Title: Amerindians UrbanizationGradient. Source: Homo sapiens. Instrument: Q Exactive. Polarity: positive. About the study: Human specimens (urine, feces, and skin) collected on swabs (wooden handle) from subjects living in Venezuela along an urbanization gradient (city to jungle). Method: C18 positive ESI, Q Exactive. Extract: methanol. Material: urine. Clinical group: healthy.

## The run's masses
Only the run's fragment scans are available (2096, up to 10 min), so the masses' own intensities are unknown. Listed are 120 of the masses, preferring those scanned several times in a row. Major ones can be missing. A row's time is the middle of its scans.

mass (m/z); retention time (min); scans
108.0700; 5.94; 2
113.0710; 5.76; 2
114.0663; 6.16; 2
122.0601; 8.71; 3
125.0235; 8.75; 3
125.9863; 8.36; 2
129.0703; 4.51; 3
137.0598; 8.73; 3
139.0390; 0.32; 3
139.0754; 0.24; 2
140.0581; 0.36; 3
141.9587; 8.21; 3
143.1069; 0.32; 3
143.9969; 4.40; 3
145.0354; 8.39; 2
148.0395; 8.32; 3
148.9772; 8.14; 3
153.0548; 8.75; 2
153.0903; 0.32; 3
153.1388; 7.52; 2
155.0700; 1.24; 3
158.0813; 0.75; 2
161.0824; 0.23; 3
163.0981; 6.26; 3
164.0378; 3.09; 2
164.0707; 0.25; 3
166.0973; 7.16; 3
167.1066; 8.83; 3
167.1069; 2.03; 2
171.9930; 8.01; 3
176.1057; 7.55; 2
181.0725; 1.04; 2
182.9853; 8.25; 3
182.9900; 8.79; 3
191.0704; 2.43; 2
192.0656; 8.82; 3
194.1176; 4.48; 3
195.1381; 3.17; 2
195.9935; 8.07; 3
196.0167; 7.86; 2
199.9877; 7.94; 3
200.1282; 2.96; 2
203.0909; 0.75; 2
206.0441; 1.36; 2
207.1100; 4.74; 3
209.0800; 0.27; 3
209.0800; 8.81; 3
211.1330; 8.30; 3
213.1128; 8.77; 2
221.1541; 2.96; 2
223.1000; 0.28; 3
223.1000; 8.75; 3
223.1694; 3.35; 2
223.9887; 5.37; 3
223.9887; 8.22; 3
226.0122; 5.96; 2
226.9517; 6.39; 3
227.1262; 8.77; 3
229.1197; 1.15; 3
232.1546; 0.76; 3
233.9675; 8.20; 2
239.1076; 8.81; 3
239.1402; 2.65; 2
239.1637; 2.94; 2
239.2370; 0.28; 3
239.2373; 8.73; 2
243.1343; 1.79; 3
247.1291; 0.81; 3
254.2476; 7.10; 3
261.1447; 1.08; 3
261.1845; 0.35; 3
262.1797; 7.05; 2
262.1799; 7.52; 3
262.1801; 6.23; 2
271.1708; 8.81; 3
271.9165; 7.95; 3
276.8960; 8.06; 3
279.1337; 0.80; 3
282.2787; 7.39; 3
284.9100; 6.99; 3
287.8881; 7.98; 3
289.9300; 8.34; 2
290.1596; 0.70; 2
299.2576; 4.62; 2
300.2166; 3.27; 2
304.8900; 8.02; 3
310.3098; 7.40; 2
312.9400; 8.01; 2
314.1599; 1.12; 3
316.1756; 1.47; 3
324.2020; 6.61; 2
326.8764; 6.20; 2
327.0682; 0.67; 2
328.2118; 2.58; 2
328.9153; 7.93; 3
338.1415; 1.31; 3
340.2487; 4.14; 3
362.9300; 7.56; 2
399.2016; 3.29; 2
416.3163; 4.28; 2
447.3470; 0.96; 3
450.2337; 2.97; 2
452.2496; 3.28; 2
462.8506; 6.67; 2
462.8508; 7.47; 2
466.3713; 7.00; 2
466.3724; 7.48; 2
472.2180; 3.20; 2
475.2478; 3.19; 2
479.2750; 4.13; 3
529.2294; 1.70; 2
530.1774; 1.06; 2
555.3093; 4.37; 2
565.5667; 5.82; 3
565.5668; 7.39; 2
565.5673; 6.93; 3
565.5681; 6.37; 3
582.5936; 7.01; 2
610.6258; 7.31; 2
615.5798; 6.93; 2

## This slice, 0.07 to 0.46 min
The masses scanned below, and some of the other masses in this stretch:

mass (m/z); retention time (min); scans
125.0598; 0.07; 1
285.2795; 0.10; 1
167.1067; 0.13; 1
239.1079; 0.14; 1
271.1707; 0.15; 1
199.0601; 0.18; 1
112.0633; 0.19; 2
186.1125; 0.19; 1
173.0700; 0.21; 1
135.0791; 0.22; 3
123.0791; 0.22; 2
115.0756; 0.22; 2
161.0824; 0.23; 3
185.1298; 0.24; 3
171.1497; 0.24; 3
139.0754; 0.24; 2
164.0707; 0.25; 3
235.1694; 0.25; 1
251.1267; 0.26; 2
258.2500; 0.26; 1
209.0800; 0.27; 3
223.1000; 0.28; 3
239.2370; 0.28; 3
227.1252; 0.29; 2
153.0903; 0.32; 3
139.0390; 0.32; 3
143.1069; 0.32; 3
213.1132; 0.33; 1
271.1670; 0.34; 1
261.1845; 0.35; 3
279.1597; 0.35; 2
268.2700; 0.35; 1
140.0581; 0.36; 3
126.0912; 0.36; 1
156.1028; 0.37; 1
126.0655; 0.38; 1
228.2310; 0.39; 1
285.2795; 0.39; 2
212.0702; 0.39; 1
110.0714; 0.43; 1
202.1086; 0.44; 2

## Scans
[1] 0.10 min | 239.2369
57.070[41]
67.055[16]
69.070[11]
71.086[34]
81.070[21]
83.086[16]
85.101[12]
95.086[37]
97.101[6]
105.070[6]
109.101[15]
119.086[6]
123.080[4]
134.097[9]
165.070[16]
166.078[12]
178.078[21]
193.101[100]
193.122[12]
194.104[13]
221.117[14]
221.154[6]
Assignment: Composition C16H31O+; not identified further. (p = 0.98).
Fragment ions: m/z 109.101 C8H13+ | m/z 97.101 C7H13+ | m/z 95.086 C7H11+ | m/z 85.101 C6H13+ | m/z 83.086 C6H11+ | m/z 81.070 C6H9+ | m/z 71.086 C5H11+ | m/z 69.070 C5H9+ | m/z 67.055 C5H7+ | m/z 57.070 C4H9+

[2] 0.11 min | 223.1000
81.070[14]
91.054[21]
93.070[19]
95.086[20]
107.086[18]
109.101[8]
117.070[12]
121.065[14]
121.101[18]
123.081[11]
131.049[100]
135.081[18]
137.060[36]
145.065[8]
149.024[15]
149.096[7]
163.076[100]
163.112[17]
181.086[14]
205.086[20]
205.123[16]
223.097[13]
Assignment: By mass alone: 121.101 C9H13+, 117.070 C9H9+, 109.101 C8H13+, 107.086 C8H11+, 95.086 C7H11+, 93.070 C7H9+, 91.054 C7H7+, 81.070 C6H9+. Often a marker: 91.054 (benzyl or tropylium); isomers are possible. No confident formula. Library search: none.

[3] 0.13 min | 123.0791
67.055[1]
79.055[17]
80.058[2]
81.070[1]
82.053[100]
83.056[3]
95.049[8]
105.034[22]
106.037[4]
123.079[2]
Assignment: By mass alone: 95.049 C6H7O+, 79.055 C6H7+. No confident formula. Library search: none.

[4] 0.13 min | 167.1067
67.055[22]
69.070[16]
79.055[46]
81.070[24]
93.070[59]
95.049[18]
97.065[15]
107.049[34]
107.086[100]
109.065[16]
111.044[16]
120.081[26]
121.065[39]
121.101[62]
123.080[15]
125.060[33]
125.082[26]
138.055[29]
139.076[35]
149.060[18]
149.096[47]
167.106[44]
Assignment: Neutral losses: H2O to 149.096, CH2O2 to 121.101, C2H6O to 121.065, C2H4O2 to 107.086. By mass alone: 149.096 C10H13O+, 121.101 C9H13+, 120.081 C8H10N+, 111.044 C6H7O2+, 109.065 C7H9O+, 107.086 C8H11+, 107.049 C7H7O+, 97.065 C6H9O+, 93.070 C7H9+, 81.070 C6H9+, 79.055 C6H7+, 69.070 C5H9+, 67.055 C5H7+. Often a marker: 120.081 (phenylalanine immonium); isomers are possible. No confident formula. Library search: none.

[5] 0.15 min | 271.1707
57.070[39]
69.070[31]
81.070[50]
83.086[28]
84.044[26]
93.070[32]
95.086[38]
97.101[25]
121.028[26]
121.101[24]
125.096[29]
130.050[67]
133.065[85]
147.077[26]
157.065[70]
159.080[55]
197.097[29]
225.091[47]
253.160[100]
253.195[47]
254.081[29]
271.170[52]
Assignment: [M+H]+ of C18H22O2; a weak lead is Estrone, CC12CCC3c4ccc(O)cc4CCC3C1CCC2=O or something close to it. (p = 0.65).
Ranked candidates for C18H22O2 [M+H]+: Estrone, CC12CCC3c4ccc(O)cc4CCC3C1CCC2=O, p=30% | other, p=70%
Fragment ions: m/z 271.170 precursor | m/z 253.160 C18H21O+ loss of H2O | m/z 197.097 C14H13O+ loss of C4H10O | m/z 159.080 C11H11O+ | m/z 157.065 C11H9O+ | m/z 133.065 C9H9O+ | m/z 125.096 C8H13O+ | m/z 121.101 C9H13+ | m/z 121.028 C7H5O2+ | m/z 97.101 C7H13+ | m/z 95.086 C7H11+ | m/z 93.070 C7H9+ | m/z 83.086 C6H11+ | m/z 81.070 C6H9+ | m/z 69.070 C5H9+ | m/z 57.070 C4H9+

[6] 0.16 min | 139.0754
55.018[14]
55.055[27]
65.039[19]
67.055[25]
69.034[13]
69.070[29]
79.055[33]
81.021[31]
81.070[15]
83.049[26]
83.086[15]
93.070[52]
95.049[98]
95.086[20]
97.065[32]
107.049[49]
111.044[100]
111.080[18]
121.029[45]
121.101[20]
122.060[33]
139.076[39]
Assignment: Ion C8H11O2+, likely [M+H]+ of C8H10O2; structure open. (p = 0.89).
Fragment ions: m/z 139.076 precursor | m/z 111.080 C7H11O+ loss of CO | m/z 111.044 C6H7O2+ loss of C2H4 | m/z 107.049 C7H7O+ loss of CH4O | m/z 97.065 C6H9O+ loss of C2H2O | m/z 95.086 C7H11+ loss of CO2 | m/z 95.049 C6H7O+ loss of C2H4O | m/z 93.070 C7H9+ loss of CH2O2 | m/z 83.086 C6H11+ loss of C2O2 | m/z 83.049 C5H7O+ loss of C3H4O | m/z 81.070 C6H9+ loss of C2H2O2 | m/z 79.055 C6H7+ loss of C2H4O2 | m/z 69.070 C5H9+ loss of C3H2O2 | m/z 69.034 C4H5O+ loss of C4H6O | m/z 67.055 C5H7+ loss of C3H4O2 | m/z 65.039 C5H5+ loss of C3H6O2 | m/z 55.055 C4H7+ loss of C4H4O2 | m/z 55.018 C3H3O+ loss of C5H8O

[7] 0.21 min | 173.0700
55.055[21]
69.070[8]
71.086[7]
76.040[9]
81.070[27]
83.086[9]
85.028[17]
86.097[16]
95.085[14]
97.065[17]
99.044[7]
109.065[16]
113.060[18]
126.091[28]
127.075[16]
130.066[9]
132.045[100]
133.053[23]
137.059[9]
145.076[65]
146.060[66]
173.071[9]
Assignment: Best ion formula, uncertain: C10H9N2O+. (p = 0.83).
Fragment ions: m/z 173.071 precursor | m/z 146.060 C9H8NO+ loss of HCN | m/z 145.076 C9H9N2+ loss of CO | m/z 133.053 C8H7NO+• | m/z 132.045 C8H6NO+ loss of C2H3N | m/z 130.066 C9H8N+ loss of HNCO

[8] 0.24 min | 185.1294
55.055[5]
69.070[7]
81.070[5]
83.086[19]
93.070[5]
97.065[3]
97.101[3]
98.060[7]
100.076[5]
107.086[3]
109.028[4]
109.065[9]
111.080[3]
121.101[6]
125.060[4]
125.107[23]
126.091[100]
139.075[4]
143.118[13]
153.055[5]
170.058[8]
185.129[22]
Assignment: Ion C9H17N2O2+, likely [M+H]+ of C9H16N2O2; structure open. (p = 0.81).
Ranked candidates for C9H16N2O2 [M+H]+: N-[3-(2-oxopyrrolidin-1-yl)propyl]acetamide, CC(=O)NCCCN1CCCC1=O, p=36% | other, p=64%
Fragment ions: m/z 185.129 precursor | m/z 143.118 C7H15N2O+ loss of C2H2O | m/z 126.091 C7H12NO+ loss of C2H5NO | m/z 125.107 C7H13N2+ loss of C2H4O2 | m/z 125.060 C7H9O2+ loss of C2H8N2 | m/z 109.065 C7H9O+ loss of C2H8N2O | m/z 100.076 C5H10NO+ loss of C4H7NO | m/z 98.060 C5H8NO+ loss of C4H9NO | m/z 93.070 C7H9+ loss of C2H8N2O2 | m/z 83.086 C6H11+ | m/z 81.070 C6H9+ | m/z 69.070 C5H9+ | m/z 55.055 C4H7+

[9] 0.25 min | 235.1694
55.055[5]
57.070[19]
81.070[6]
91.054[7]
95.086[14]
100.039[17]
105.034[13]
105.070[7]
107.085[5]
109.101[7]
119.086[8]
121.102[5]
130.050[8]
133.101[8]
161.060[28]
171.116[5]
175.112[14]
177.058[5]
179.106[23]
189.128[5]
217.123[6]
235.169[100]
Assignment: Ion C15H23O2+, likely [M+H]+ of C15H22O2; structure open. (p = 0.84).
Fragment ions: m/z 235.169 precursor | m/z 189.128 C13H17O+ loss of C2H6O | m/z 179.106 C11H15O2+ loss of C4H8 | m/z 175.112 C12H15O+ loss of C3H8O | m/z 171.116 C13H15+ | m/z 133.101 C10H13+ | m/z 121.102 C9H13+ | m/z 119.086 C9H11+ | m/z 109.101 C8H13+ | m/z 107.085 C8H11+ | m/z 105.070 C8H9+ | m/z 105.034 C7H5O+ | m/z 95.086 C7H11+ | m/z 91.054 C7H7+ | m/z 81.070 C6H9+ | m/z 57.070 C4H9+ | m/z 55.055 C4H7+

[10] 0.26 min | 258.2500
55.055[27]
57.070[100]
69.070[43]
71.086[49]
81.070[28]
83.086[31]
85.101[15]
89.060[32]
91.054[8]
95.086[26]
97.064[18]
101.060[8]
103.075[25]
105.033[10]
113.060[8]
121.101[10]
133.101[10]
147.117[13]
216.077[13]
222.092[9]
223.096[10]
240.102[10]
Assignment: Best ion formula, uncertain: C16H33O2+. What was isolated is the M+1 isotope of that ion. (p = 0.53)

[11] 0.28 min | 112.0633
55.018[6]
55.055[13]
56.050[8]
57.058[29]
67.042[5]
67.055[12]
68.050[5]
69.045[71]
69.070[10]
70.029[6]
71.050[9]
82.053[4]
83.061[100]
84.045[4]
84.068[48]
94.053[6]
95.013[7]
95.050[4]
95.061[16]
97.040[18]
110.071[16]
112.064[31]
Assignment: Neutral losses: CO to 84.068. By mass alone: 97.040 C4H5N2O+, 95.061 C5H7N2+, 83.061 C4H7N2+, 71.050 C4H7O+, 70.029 C3H4NO+, 69.045 C3H5N2+, 67.055 C5H7+, 56.050 C3H6N+, 55.055 C4H7+, 55.018 C3H3O+. No confident formula. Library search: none.

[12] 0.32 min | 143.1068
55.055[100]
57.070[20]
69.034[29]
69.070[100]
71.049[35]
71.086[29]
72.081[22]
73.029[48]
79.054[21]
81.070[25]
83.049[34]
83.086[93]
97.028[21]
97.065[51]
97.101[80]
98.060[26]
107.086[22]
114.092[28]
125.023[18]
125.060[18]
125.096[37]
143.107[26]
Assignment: Ion C8H15O2+, likely [M+H]+ of C8H14O2; structure open. (p = 0.80).
Fragment ions: m/z 143.107 precursor | m/z 125.096 C8H13O+ loss of H2O | m/z 107.086 C8H11+ loss of 2 H2O | m/z 97.101 C7H13+ loss of CH2O2 | m/z 97.065 C6H9O+ loss of C2H6O | m/z 83.086 C6H11+ loss of C2H4O2 | m/z 83.049 C5H7O+ loss of C3H8O | m/z 81.070 C6H9+ loss of C2H6O2 | m/z 79.054 C6H7+ | m/z 73.029 C3H5O2+ loss of C5H10 | m/z 71.086 C5H11+ loss of C3H4O2 | m/z 71.049 C4H7O+ loss of C4H8O | m/z 69.070 C5H9+ loss of C3H6O2 | m/z 69.034 C4H5O+ loss of C4H10O | m/z 57.070 C4H9+ loss of C4H6O2 | m/z 55.055 C4H7+ loss of C4H8O2

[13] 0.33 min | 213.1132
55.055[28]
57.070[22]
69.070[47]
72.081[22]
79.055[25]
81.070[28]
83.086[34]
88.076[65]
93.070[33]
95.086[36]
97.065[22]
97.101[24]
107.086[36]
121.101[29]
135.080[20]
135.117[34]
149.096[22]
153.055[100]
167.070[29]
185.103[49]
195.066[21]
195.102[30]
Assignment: Ion C11H17O4+, likely [M+H]+ of C11H16O4; structure open. (p = 0.80).
Fragment ions: m/z 195.102 C11H15O3+ loss of H2O | m/z 167.070 C9H11O3+ loss of C2H6O | m/z 153.055 C8H9O3+ loss of C3H8O | m/z 149.096 C10H13O+ loss of CH2O2 + H2O | m/z 135.117 C10H15+ loss of CH2O4 | m/z 135.080 C9H11O+ loss of C2H6O3 | m/z 121.101 C9H13+ loss of C2H4O4 | m/z 107.086 C8H11+ | m/z 97.101 C7H13+ | m/z 97.065 C6H9O+ | m/z 95.086 C7H11+ | m/z 93.070 C7H9+ | m/z 83.086 C6H11+ | m/z 81.070 C6H9+ | m/z 79.055 C6H7+ | m/z 69.070 C5H9+ | m/z 57.070 C4H9+ | m/z 55.055 C4H7+

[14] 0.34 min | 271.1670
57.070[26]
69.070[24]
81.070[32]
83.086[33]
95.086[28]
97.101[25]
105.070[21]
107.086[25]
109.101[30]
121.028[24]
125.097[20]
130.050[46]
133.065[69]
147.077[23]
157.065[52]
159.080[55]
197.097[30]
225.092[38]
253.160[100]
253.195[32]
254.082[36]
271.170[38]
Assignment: Best ion formula, uncertain: C18H23O2+. (p = 0.80).
Fragment ions: m/z 271.170 precursor | m/z 253.160 C18H21O+ loss of H2O | m/z 197.097 C14H13O+ loss of C4H10O | m/z 159.080 C11H11O+ | m/z 157.065 C11H9O+ | m/z 133.065 C9H9O+ | m/z 125.097 C8H13O+ | m/z 121.028 C7H5O2+ | m/z 109.101 C8H13+ | m/z 107.086 C8H11+ | m/z 105.070 C8H9+ | m/z 97.101 C7H13+ | m/z 95.086 C7H11+ | m/z 83.086 C6H11+ | m/z 81.070 C6H9+ | m/z 69.070 C5H9+ | m/z 57.070 C4H9+

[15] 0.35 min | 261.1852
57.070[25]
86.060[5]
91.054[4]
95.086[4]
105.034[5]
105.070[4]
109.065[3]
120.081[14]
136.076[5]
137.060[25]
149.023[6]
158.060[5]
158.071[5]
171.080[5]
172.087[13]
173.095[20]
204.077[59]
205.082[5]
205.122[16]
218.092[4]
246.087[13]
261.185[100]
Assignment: Neutral losses: C4H8 to 205.122. By mass alone: 109.065 C7H9O+, 105.070 C8H9+, 95.086 C7H11+, 91.054 C7H7+, 57.070 C4H9+. No confident formula. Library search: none.

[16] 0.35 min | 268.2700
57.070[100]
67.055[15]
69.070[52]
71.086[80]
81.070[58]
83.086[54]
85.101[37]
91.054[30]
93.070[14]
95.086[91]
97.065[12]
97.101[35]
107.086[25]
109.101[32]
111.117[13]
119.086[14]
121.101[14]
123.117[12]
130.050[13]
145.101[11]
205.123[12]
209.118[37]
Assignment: By mass alone: 67.055 C5H7+, 57.070 C4H9+. No confident formula. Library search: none.

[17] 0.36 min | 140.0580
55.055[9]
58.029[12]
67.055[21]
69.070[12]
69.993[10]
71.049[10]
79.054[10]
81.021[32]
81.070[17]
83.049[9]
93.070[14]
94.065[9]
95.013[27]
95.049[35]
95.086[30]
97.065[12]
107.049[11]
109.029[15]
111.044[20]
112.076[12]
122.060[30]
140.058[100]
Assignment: By mass alone: 111.044 C6H7O2+, 109.029 C6H5O2+, 95.013 C5H3O2+, 94.065 C6H8N+, 83.049 C5H7O+, 79.054 C6H7+, 71.049 C4H7O+, 67.055 C5H7+. No confident formula. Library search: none.

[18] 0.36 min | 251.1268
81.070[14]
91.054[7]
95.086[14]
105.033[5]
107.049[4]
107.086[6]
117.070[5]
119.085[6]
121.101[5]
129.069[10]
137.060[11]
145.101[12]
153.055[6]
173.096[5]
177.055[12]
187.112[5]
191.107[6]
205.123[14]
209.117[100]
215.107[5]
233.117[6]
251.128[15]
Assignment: Likely magnesium adduct ion: MgC14H17N3+. (p = 0.52)

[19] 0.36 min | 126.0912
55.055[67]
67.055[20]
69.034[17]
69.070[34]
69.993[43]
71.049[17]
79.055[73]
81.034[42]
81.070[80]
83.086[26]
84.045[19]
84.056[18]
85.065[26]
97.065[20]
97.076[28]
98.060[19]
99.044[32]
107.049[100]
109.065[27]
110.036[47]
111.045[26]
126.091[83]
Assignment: Composition C7H12NO+; not identified further. May be an in-source fragment. (p = 0.97).
Fragment ions: m/z 126.091 precursor | m/z 109.065 C7H9O+ loss of NH3 | m/z 98.060 C5H8NO+ loss of C2H4 | m/z 97.065 C6H9O+ loss of CH3N | m/z 85.065 C5H9O+ loss of C2H3N | m/z 84.045 C4H6NO+ loss of C3H6 | m/z 83.086 C6H11+ loss of HNCO | m/z 81.070 C6H9+ loss of CH3NO | m/z 81.034 C5H5O+ loss of C2H7N | m/z 79.055 C6H7+ loss of CH5NO | m/z 71.049 C4H7O+ loss of C3H5N | m/z 69.070 C5H9+ loss of C2H3NO | m/z 69.034 C4H5O+ loss of C3H7N | m/z 67.055 C5H7+ loss of C2H5NO | m/z 55.055 C4H7+ loss of C3H5NO

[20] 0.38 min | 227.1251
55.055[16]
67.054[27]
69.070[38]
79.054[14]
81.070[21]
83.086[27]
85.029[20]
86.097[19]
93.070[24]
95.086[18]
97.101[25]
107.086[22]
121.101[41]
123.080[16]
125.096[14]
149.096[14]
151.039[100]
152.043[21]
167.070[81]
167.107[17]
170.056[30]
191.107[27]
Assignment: By mass alone: 97.101 C7H13+, 86.097 C5H12N+, 83.086 C6H11+, 69.070 C5H9+, 55.055 C4H7+. Often a marker: 86.097 (leucine or isoleucine immonium); isomers are possible. No confident formula. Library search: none.

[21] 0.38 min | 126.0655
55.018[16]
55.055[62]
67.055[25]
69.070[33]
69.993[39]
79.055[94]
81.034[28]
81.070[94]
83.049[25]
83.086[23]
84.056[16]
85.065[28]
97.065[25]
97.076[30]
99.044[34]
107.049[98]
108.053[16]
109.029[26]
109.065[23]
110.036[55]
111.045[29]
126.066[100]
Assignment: Best ion formula, uncertain: C5H8N3O+. This scan alone may not settle the call.

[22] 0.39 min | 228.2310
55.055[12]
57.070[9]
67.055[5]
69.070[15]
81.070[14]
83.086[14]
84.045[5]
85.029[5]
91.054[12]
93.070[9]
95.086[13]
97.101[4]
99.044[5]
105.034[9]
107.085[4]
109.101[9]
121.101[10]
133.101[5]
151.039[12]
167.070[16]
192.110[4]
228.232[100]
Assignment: Ion C14H30NO+, likely [M+H]+ of C14H29NO; structure open. This scan alone may not settle the call. (p = 0.71).
Fragment ions: m/z 228.232 precursor | m/z 121.101 C9H13+ | m/z 109.101 C8H13+ | m/z 107.085 C8H11+ | m/z 97.101 C7H13+ | m/z 95.086 C7H11+ | m/z 93.070 C7H9+ | m/z 83.086 C6H11+ | m/z 81.070 C6H9+ | m/z 69.070 C5H9+ | m/z 67.055 C5H7+ | m/z 57.070 C4H9+ | m/z 55.055 C4H7+

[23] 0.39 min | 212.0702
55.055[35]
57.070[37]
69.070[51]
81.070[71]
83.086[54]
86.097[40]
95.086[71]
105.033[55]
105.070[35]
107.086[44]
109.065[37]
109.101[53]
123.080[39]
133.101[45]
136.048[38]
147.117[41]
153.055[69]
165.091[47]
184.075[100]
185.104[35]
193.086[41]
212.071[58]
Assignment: Neutral losses: CO to 184.075. By mass alone: 133.101 C10H13+, 109.065 C7H9O+, 86.097 C5H12N+, 81.070 C6H9+, 69.070 C5H9+, 57.070 C4H9+, 55.055 C4H7+. No confident formula. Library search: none.

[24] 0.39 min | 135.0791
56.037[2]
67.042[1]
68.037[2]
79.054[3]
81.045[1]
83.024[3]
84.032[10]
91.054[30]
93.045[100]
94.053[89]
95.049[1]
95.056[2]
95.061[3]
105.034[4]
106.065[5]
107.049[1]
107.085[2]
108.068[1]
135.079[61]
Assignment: By mass alone: 106.065 C7H8N+, 93.045 C5H5N2+, 91.054 C7H7+. Often a marker: 91.054 (benzyl or tropylium); isomers are possible. No confident formula. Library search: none.

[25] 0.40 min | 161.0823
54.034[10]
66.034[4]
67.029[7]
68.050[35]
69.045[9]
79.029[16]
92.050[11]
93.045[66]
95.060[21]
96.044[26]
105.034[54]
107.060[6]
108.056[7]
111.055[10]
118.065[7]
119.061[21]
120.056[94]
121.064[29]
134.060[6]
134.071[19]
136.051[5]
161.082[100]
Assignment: Best ion formula, uncertain: C8H9N4+. (p = 0.78).
Fragment ions: m/z 161.082 precursor | m/z 134.071 C7H8N3+ loss of HCN | m/z 121.064 C6H7N3+• | m/z 120.056 C6H6N3+ loss of C2H3N | m/z 119.061 C7H7N2+ loss of CH2N2 | m/z 108.056 C5H6N3+ loss of C3H3N | m/z 107.060 C6H7N2+ loss of C2H2N2 | m/z 95.060 C5H7N2+ loss of C3H2N2 | m/z 93.045 C5H5N2+ loss of C3H4N2 | m/z 92.050 C6H6N+ loss of C2H3N3 | m/z 79.029 C4H3N2+ loss of C4H6N2 | m/z 69.045 C3H5N2+ loss of C5H4N2 | m/z 68.050 C4H6N+ loss of C4H3N3 | m/z 67.029 C3H3N2+ loss of C5H6N2 | m/z 66.034 C4H4N+ loss of C4H5N3 | m/z 54.034 C3H4N+

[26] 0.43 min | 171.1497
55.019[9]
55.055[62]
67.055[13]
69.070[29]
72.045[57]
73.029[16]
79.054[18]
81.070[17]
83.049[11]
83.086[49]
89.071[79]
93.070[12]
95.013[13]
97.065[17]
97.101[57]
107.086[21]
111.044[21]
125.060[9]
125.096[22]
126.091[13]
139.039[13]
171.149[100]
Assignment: Best ion formula, uncertain: C9H19N2O+. (p = 0.59).
Fragment ions: m/z 171.149 precursor | m/z 126.091 C7H12NO+ loss of C2H7N | m/z 125.096 C8H13O+ loss of CH6N2 | m/z 107.086 C8H11+ | m/z 97.101 C7H13+ loss of C2H6N2O | m/z 97.065 C6H9O+ loss of C3H10N2 | m/z 93.070 C7H9+ | m/z 89.071 C3H9N2O+ loss of C6H10 | m/z 83.086 C6H11+ loss of C3H8N2O | m/z 83.049 C5H7O+ loss of C4H12N2 | m/z 81.070 C6H9+ loss of C3H10N2O | m/z 79.054 C6H7+ | m/z 72.045 C3H6NO+ loss of C6H13N | m/z 69.070 C5H9+ | m/z 67.055 C5H7+ | m/z 55.055 C4H7+ | m/z 55.019 C3H3O+

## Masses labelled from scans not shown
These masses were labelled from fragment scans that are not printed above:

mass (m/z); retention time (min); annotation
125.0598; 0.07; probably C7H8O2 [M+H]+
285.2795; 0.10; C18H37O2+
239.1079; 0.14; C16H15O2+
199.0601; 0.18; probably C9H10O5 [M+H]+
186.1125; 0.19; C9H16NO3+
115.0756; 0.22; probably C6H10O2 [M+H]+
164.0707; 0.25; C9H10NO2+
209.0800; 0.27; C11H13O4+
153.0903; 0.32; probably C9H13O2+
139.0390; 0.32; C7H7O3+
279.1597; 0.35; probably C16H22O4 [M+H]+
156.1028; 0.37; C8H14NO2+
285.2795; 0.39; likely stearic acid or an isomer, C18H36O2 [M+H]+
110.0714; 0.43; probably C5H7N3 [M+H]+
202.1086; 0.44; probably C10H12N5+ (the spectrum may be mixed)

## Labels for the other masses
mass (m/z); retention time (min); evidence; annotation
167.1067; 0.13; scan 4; no label
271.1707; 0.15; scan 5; tentatively Estrone or an isomer, C18H22O2 [M+H]+
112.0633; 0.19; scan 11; no label
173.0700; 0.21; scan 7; tentatively C10H9N2O+
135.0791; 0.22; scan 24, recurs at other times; no label (perhaps background, or a peak's tail)
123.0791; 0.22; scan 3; no label
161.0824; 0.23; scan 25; tentatively C8H9N4+
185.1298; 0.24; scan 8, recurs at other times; probably C9H16N2O2 [M+H]+ (perhaps background, or a peak's tail)
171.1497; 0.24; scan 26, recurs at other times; tentatively C9H19N2O+ (perhaps background, or a peak's tail)
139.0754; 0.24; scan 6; probably C8H10O2 [M+H]+
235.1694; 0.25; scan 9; probably C15H22O2 [M+H]+
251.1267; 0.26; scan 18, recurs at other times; probably a magnesium adduct ion (perhaps background, or a peak's tail)
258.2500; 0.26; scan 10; perhaps an isotope peak of C16H33O2+
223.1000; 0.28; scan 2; no label
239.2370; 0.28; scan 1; C16H31O+
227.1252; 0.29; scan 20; no label
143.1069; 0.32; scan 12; probably C8H14O2 [M+H]+
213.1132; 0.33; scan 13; probably C11H16O4 [M+H]+
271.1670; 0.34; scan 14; tentatively C18H23O2+
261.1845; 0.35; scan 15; no label
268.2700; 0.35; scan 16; no label
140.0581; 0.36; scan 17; no label
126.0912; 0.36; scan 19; C7H12NO+
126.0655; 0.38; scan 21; tentatively C5H8N3O+
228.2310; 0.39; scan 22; probably C14H29NO [M+H]+
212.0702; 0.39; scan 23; no label